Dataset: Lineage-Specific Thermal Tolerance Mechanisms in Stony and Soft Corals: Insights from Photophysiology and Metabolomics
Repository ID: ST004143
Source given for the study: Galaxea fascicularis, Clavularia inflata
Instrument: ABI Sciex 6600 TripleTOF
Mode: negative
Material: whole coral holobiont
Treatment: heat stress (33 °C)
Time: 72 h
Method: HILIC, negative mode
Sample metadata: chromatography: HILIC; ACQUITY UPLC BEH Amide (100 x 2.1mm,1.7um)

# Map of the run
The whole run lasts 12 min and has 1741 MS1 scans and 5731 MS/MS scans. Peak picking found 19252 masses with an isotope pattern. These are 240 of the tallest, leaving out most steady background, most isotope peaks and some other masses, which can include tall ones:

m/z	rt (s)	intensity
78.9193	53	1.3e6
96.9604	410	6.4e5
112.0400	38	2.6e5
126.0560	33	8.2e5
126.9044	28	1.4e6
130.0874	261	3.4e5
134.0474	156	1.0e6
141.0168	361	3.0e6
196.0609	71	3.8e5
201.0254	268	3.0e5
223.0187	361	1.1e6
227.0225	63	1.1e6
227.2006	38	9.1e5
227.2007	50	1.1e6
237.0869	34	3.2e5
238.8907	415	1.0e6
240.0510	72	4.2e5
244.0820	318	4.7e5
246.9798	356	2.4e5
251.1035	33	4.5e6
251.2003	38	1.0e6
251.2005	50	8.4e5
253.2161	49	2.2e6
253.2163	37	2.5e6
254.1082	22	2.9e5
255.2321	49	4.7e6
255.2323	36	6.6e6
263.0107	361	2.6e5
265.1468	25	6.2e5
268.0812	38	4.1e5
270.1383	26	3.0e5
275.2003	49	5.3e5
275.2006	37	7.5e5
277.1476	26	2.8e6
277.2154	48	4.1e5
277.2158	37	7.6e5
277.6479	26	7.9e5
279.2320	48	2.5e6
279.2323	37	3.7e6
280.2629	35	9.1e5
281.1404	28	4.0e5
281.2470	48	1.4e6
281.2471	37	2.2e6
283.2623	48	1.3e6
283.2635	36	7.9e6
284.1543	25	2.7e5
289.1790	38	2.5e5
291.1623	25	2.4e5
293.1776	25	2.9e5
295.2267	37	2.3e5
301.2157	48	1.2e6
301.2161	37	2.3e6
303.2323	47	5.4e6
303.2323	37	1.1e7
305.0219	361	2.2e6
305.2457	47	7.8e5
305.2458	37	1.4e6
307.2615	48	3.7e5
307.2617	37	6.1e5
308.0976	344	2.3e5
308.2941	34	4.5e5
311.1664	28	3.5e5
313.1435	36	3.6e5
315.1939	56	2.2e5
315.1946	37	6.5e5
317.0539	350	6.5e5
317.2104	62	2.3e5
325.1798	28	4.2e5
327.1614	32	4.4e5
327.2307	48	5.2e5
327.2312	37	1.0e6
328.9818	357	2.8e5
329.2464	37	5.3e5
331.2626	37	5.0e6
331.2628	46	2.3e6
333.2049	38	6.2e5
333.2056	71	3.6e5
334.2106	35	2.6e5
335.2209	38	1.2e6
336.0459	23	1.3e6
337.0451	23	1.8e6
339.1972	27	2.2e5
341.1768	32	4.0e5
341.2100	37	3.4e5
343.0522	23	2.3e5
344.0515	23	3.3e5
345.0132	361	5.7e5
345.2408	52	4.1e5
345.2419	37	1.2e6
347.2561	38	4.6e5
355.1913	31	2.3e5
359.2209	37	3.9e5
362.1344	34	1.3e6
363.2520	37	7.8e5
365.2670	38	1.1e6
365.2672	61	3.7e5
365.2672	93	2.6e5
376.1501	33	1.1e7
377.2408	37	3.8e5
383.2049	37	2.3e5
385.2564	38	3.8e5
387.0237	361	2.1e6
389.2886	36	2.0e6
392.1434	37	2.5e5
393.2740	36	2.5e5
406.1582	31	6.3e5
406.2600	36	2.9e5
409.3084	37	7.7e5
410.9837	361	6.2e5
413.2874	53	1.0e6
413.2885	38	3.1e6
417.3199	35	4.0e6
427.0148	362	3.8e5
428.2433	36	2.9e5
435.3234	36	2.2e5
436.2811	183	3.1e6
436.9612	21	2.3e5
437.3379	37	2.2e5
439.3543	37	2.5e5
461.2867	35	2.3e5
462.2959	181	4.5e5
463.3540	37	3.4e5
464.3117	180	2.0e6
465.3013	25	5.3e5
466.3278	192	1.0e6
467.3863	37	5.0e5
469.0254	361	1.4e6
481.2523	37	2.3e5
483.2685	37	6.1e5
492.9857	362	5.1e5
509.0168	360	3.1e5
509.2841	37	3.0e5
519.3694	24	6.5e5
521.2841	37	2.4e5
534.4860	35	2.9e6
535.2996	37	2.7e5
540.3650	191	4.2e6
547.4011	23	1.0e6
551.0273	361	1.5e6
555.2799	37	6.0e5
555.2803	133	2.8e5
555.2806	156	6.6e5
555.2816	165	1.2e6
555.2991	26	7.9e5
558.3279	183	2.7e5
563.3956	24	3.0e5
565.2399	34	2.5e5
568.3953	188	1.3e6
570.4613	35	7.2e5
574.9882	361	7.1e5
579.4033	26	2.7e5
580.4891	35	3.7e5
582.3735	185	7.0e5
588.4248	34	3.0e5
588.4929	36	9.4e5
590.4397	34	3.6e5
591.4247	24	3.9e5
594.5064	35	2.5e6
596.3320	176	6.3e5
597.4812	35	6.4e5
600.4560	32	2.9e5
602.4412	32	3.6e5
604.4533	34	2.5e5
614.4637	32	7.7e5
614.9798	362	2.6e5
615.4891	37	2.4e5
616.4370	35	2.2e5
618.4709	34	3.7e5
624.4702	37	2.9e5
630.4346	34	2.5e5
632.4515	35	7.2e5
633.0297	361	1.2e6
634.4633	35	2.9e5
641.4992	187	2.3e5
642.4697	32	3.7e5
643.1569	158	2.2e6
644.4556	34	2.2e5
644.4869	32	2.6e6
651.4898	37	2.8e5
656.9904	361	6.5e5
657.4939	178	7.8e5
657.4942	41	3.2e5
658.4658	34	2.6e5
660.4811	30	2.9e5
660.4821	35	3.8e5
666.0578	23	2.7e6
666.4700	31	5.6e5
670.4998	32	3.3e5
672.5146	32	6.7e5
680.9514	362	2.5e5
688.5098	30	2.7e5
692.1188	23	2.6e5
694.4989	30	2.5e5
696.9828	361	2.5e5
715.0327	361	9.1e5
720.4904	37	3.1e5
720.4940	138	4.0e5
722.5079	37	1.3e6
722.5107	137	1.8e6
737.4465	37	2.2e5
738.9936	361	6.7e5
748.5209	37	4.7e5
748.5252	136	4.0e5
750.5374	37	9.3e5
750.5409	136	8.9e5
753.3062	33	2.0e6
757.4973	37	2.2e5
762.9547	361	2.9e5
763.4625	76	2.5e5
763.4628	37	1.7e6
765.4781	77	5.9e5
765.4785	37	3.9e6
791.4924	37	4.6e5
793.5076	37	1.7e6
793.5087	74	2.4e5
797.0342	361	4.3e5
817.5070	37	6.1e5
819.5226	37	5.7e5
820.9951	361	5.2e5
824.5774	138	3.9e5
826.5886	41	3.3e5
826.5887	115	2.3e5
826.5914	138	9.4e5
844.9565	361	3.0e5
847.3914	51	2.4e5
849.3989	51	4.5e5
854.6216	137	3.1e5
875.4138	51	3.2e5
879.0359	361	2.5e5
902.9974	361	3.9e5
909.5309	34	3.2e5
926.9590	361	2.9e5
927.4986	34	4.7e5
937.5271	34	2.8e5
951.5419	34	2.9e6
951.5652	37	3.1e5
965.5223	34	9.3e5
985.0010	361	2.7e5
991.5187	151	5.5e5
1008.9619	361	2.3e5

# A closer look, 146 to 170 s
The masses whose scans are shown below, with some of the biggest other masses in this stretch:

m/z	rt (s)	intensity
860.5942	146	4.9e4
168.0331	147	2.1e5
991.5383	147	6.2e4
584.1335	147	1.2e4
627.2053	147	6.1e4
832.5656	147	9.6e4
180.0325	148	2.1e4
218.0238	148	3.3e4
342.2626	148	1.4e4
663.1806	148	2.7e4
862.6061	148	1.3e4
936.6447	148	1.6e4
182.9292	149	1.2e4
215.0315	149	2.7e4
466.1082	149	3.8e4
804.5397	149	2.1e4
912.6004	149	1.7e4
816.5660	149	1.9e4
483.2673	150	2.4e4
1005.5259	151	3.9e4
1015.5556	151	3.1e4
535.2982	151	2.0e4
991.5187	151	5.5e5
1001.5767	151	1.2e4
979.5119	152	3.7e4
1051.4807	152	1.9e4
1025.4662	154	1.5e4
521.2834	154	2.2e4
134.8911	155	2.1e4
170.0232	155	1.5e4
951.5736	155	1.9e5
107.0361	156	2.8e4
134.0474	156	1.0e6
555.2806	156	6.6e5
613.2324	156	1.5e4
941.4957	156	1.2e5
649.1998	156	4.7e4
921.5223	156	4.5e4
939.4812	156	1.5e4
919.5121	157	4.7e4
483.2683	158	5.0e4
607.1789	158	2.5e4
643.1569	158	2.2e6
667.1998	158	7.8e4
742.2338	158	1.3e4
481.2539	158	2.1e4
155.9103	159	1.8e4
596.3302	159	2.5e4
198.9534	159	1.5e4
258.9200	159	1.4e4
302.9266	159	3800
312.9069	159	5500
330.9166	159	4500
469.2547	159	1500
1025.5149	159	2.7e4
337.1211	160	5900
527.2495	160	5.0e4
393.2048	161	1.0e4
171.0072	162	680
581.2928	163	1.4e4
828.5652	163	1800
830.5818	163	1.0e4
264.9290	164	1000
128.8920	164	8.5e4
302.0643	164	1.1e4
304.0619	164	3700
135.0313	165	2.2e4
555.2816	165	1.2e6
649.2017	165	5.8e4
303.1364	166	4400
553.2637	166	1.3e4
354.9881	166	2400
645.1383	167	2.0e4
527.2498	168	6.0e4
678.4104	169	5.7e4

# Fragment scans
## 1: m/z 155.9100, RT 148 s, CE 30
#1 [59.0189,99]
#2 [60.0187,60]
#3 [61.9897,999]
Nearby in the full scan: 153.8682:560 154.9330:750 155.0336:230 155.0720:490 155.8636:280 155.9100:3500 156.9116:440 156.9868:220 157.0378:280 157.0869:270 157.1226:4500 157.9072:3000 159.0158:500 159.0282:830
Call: Reads as inorganic or metal-containing ion. This scan alone may not settle the call.

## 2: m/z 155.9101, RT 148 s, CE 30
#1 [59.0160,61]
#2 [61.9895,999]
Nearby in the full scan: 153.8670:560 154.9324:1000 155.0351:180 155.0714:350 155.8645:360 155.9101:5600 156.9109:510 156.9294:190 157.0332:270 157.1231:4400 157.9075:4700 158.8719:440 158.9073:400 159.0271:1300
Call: Reads as inorganic or metal-containing ion. This scan alone may not settle the call.

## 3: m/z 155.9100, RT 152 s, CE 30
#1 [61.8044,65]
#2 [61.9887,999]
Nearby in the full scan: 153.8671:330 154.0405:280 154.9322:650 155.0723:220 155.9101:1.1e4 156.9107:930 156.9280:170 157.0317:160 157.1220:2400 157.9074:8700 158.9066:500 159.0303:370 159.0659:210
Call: Reads as inorganic or metal-containing ion. This scan alone may not settle the call.

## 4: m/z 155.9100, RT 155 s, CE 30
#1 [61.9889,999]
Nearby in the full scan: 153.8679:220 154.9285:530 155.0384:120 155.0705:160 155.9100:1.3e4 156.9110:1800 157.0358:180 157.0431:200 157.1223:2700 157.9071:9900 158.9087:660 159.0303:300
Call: Reads as inorganic or metal-containing ion. This scan alone may not settle the call.

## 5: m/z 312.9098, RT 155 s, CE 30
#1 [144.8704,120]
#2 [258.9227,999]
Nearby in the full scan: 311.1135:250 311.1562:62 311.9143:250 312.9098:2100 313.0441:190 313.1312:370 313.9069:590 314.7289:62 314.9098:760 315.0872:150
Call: Reads as inorganic or metal-containing ion. This scan alone may not settle the call.

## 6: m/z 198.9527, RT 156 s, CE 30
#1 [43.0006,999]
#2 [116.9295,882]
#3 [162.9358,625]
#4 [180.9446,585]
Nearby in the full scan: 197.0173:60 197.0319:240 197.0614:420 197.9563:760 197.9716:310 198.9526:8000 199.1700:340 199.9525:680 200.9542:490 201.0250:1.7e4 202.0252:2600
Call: Reads as inorganic or metal-containing ion.

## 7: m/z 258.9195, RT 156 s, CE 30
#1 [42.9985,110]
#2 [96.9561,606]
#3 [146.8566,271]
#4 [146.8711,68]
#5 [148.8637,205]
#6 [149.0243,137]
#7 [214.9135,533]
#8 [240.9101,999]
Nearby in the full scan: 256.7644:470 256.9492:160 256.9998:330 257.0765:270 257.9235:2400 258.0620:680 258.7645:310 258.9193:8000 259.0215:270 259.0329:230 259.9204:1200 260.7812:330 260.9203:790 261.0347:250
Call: Reads as inorganic or metal-containing ion.

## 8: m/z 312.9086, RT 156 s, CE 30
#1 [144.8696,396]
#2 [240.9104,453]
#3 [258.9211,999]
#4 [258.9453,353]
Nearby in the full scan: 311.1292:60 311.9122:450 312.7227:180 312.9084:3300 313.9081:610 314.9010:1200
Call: Reads as inorganic or metal-containing ion.

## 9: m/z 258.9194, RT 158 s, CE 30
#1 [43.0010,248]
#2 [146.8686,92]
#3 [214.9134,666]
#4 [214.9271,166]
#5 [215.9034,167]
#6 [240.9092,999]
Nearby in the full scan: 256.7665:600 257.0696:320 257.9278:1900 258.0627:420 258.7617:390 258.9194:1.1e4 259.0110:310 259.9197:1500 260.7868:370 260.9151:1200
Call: Reads as inorganic or metal-containing ion.

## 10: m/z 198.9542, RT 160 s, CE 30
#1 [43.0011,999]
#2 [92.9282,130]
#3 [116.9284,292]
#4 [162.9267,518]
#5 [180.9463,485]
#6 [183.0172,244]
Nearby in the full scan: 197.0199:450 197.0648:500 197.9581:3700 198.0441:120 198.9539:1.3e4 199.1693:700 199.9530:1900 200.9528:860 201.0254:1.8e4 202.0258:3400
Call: Reads as inorganic or metal-containing ion. This scan alone may not settle the call.

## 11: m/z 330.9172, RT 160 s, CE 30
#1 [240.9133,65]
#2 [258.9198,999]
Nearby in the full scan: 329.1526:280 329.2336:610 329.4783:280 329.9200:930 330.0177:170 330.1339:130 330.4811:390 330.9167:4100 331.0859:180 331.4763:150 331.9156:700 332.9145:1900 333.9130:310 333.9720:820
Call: Reads as metal adduct ion.

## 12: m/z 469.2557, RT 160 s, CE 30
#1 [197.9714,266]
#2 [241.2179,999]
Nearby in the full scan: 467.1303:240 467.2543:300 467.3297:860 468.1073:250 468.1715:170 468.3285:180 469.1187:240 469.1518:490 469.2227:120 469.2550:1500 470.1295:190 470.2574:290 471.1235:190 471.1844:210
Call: Probably LPG 15:0, C21H43O9P, as [M-H]-. This scan alone may not settle the call.
Peak formulas, by exact mass: 241.2179 = C15H29O2-

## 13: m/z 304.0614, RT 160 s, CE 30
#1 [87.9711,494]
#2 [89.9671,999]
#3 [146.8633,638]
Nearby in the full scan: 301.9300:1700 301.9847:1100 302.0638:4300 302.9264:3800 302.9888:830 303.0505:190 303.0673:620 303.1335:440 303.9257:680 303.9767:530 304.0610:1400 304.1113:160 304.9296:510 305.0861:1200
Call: Reads as inorganic or metal-containing ion. The spectrum may be mixed.

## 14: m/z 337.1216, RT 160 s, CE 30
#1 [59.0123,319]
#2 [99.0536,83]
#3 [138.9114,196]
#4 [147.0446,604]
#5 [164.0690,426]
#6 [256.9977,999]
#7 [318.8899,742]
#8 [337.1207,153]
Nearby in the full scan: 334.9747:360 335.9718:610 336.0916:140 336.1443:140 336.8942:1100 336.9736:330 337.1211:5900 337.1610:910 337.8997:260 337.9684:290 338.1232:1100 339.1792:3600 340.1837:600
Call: Best ion formula, uncertain: C16H21N2O4S-. This scan alone may not settle the call. Much of the strong signal is not assigned to this ion.

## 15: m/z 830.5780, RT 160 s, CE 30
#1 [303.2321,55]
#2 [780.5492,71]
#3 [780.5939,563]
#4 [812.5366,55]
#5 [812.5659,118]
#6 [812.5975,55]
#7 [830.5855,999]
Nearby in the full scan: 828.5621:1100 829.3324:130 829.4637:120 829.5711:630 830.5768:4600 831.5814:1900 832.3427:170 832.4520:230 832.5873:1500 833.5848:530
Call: Best ion formula, uncertain: C45H83NO10P-. What was isolated is the M+2 isotope of that ion.

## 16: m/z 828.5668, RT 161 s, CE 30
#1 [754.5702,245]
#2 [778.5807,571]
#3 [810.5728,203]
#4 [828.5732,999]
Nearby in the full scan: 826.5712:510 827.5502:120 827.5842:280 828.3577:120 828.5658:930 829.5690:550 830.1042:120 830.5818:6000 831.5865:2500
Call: Best ion formula, uncertain: C45H83NO10P-. This scan alone may not settle the call.

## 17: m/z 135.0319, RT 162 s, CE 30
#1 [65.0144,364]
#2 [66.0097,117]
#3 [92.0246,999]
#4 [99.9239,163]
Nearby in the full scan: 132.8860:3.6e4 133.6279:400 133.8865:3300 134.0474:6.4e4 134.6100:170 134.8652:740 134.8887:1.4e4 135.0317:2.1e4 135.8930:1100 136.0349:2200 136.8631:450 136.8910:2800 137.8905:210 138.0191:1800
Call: Likely formula C5H4N4O ([M-H]-, ion C5H3N4O-). Likely class: Imidazopyrimidines. This scan alone may not settle the call.
Peak formulas, by exact mass: 92.0246 = C4H2N3- | 65.0144 = C3HN2-
Ranked candidates for C5H4N4O [M-H]-: Hypoxanthine, Oc1ncnc2nc[nH]c12: 23% | Allopurinol, Oc1ncnc2n[nH]cc12: 14% | 2-Hydroxypurine, O=c1ncc2[nH]cnc2[nH]1: 4% | other: 59%

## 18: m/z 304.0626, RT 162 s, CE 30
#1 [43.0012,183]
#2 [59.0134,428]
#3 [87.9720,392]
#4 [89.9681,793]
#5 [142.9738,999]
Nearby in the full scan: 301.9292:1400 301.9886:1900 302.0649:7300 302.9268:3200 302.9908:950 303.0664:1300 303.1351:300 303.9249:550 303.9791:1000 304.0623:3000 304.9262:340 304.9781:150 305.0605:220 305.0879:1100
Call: Reads as inorganic or metal-containing ion. This scan alone may not settle the call.

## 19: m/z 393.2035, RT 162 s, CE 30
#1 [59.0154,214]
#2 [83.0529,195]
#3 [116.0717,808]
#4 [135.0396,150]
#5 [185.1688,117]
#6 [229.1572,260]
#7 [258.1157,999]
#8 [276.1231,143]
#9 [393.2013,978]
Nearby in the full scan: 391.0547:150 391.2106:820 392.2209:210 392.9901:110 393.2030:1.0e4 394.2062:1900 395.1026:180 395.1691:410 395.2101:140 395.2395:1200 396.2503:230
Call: Likely formula C20H30N2O6 ([M-H]-, ion C20H29N2O6-).
Peak formulas, by exact mass: 393.2013 = precursor | 276.1231 = C15H18NO4- | 135.0396 = C3H7N2O4- | 116.0717 = C5H10NO2-

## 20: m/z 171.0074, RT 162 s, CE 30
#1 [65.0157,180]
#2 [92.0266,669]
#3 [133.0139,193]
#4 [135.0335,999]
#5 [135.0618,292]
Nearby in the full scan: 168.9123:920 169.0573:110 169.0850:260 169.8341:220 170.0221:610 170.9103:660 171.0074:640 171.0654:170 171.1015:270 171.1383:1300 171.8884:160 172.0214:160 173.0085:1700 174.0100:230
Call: Likely formula C5H5ClN4O ([M-H]-, ion C5H4ClN4O-). Much of the strong signal is not assigned to this ion. The spectrum may be mixed.

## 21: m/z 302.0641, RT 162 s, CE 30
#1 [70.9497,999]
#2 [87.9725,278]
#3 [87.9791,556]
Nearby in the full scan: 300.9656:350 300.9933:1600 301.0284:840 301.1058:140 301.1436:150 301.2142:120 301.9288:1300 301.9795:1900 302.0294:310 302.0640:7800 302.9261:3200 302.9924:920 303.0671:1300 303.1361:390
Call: Ion formula C10H13ClN5O4-; adduct and structure open. This ion alone may not settle the call. Much of the strong signal is not assigned to this ion.

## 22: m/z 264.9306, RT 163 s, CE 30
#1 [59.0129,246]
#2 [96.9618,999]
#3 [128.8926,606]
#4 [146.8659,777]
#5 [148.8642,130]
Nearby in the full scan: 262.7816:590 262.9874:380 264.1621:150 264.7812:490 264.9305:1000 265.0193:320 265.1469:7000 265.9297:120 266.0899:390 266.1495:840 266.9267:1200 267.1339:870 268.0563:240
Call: Reads as inorganic or metal-containing ion. This scan alone may not settle the call. The spectrum may be mixed.

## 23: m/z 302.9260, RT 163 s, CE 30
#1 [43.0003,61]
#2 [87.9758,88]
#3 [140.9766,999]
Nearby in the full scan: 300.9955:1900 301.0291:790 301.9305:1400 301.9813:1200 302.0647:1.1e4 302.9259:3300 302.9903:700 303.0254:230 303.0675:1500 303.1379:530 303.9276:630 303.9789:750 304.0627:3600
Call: Reads as inorganic or metal-containing ion. This scan alone may not settle the call. The spectrum may be mixed.

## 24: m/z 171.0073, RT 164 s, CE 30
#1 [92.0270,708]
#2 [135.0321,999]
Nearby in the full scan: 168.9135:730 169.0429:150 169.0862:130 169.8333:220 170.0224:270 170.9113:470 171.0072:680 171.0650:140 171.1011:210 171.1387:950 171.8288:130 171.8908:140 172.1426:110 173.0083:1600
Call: Ion formula C5H4ClN4O-; adduct and structure open. The spectrum may be mixed.
Peak formulas, by exact mass: 135.0321 = C5H3N4O-

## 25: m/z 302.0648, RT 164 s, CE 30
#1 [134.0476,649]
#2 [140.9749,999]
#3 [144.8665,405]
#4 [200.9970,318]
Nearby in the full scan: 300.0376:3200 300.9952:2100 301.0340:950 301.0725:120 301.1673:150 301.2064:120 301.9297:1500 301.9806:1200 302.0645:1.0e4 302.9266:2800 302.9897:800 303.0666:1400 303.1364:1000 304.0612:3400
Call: [M+Cl]- of C10H13N5O4; best candidate, uncertain: Adenosine, Nc1ncnc2c1ncn2C1OC(CO)C(O)C1O.
Ranked candidates for C10H13N5O4 [M+Cl]-: Adenosine, Nc1ncnc2c1ncn2C1OC(CO)C(O)C1O: 63% | other: 37%

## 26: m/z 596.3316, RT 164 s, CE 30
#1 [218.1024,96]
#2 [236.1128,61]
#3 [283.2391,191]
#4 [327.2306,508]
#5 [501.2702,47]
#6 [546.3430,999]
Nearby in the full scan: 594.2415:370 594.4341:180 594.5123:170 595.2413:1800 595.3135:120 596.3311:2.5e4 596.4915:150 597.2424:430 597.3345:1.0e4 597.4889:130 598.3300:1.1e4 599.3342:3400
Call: Tentatively LDGCC 22:6, CCC=CCC=CCC=CCC=CCC=CCC=CCCC(=O)OCC(O)COC(OCC[N+](C)(C)C)C(=O)[O-] or a related isomer (C32H51NO7, [M+Cl]-).
Peak formulas, by exact mass: 546.3430 = C31H48NO7- | 327.2306 = C22H31O2- | 236.1128 = C9H18NO6- | 218.1024 = C9H16NO5-

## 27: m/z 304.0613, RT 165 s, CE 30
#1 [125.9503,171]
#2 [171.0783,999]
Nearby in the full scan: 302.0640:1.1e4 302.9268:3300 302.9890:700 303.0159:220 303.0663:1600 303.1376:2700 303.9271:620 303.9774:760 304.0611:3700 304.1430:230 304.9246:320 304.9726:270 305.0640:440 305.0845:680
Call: Reads as inorganic or metal-containing ion. This scan alone may not settle the call.

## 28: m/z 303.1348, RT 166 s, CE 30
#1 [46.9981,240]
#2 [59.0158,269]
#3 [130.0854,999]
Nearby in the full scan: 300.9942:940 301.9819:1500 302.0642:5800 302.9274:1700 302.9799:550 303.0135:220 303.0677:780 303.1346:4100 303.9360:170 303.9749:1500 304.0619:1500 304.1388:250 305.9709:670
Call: Ion formula C13H23N2O4S-; adduct and structure open. This scan alone may not settle the call. Much of the strong signal is not assigned to this ion.

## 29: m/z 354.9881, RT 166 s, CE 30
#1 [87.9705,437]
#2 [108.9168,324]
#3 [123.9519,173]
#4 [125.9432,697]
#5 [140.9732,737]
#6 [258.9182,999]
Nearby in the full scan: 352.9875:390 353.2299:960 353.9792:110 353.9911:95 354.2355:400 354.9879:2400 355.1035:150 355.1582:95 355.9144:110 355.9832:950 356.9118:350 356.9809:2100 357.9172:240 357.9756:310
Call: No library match. Tentative formulas, best first: C14H10BrF2N2O2- 0.34; C17H9BrFN2O- 0.32.

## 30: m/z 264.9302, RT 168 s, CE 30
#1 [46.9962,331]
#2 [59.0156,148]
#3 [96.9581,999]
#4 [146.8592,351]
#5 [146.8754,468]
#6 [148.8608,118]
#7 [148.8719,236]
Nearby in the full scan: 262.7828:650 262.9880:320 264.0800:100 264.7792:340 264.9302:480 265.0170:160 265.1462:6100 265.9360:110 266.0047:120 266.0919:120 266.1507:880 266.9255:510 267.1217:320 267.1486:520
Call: Reads as inorganic or metal-containing ion. This scan alone may not settle the call. The spectrum may be mixed.

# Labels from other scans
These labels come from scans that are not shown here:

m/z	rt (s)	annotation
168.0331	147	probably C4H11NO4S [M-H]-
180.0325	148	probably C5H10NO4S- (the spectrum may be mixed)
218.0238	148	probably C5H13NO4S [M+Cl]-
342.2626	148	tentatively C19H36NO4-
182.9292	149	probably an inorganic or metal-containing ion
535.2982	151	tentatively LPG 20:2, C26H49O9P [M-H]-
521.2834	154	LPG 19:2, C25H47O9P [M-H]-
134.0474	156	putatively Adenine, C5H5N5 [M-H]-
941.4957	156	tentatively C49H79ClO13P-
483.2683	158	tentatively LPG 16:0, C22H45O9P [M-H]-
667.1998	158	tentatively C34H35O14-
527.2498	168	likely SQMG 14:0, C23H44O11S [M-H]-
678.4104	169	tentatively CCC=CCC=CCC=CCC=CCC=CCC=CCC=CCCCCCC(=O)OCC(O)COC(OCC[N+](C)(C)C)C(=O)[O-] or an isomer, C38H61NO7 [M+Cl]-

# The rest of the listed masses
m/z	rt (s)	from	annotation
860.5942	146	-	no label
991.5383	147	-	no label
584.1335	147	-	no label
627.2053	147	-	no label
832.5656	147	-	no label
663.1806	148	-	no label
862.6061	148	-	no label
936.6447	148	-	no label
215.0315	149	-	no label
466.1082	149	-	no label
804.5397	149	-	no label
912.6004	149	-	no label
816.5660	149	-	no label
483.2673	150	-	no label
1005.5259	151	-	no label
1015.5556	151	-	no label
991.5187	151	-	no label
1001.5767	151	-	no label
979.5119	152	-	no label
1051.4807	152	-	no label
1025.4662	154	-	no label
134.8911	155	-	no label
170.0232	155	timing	probably [M+Cl]- of the molecule that gives 134.0474 (putatively Adenine)
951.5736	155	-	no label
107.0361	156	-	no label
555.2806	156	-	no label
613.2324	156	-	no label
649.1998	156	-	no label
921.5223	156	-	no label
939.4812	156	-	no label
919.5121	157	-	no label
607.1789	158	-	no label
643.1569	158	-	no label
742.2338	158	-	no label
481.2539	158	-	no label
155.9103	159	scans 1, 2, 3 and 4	probably an inorganic or metal-containing ion
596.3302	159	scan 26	tentatively LDGCC 22:6 or an isomer, C32H51NO7 [M+Cl]-
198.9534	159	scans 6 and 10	probably an inorganic or metal-containing ion
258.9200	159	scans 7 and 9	probably an inorganic or metal-containing ion
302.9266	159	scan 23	probably an inorganic or metal-containing ion
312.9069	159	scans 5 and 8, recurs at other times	probably an inorganic or metal-containing ion (perhaps background, or a peak's tail)
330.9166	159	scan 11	probably a metal adduct ion
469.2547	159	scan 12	likely LPG 15:0, C21H43O9P [M-H]-
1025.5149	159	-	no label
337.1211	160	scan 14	tentatively C16H21N2O4S- (the spectrum may be mixed)
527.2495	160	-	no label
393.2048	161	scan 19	probably C20H30N2O6 [M-H]-
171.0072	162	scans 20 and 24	probably C5H5ClN4O [M-H]- (the spectrum may be mixed)
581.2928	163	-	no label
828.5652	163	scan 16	tentatively C45H83NO10P-
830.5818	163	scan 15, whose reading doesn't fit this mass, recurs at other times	no label (perhaps background, or a peak's tail)
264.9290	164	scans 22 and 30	probably an inorganic or metal-containing ion
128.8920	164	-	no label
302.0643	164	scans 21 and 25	tentatively Adenosine, C10H13N5O4 [M+Cl]-
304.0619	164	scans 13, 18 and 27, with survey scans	probably an isotope peak of 302.0643
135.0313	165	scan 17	probably C5H4N4O [M-H]-
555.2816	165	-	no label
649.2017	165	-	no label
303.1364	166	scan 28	probably C13H23N2O4S- (the spectrum may be mixed)
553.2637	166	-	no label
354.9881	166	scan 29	no label
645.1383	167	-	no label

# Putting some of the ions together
- At 156 s, 2 masses probably come from one molecule, putatively Adenine (C5H5N5): 134.0474 [M-H]- and 170.0232 [M+Cl]-.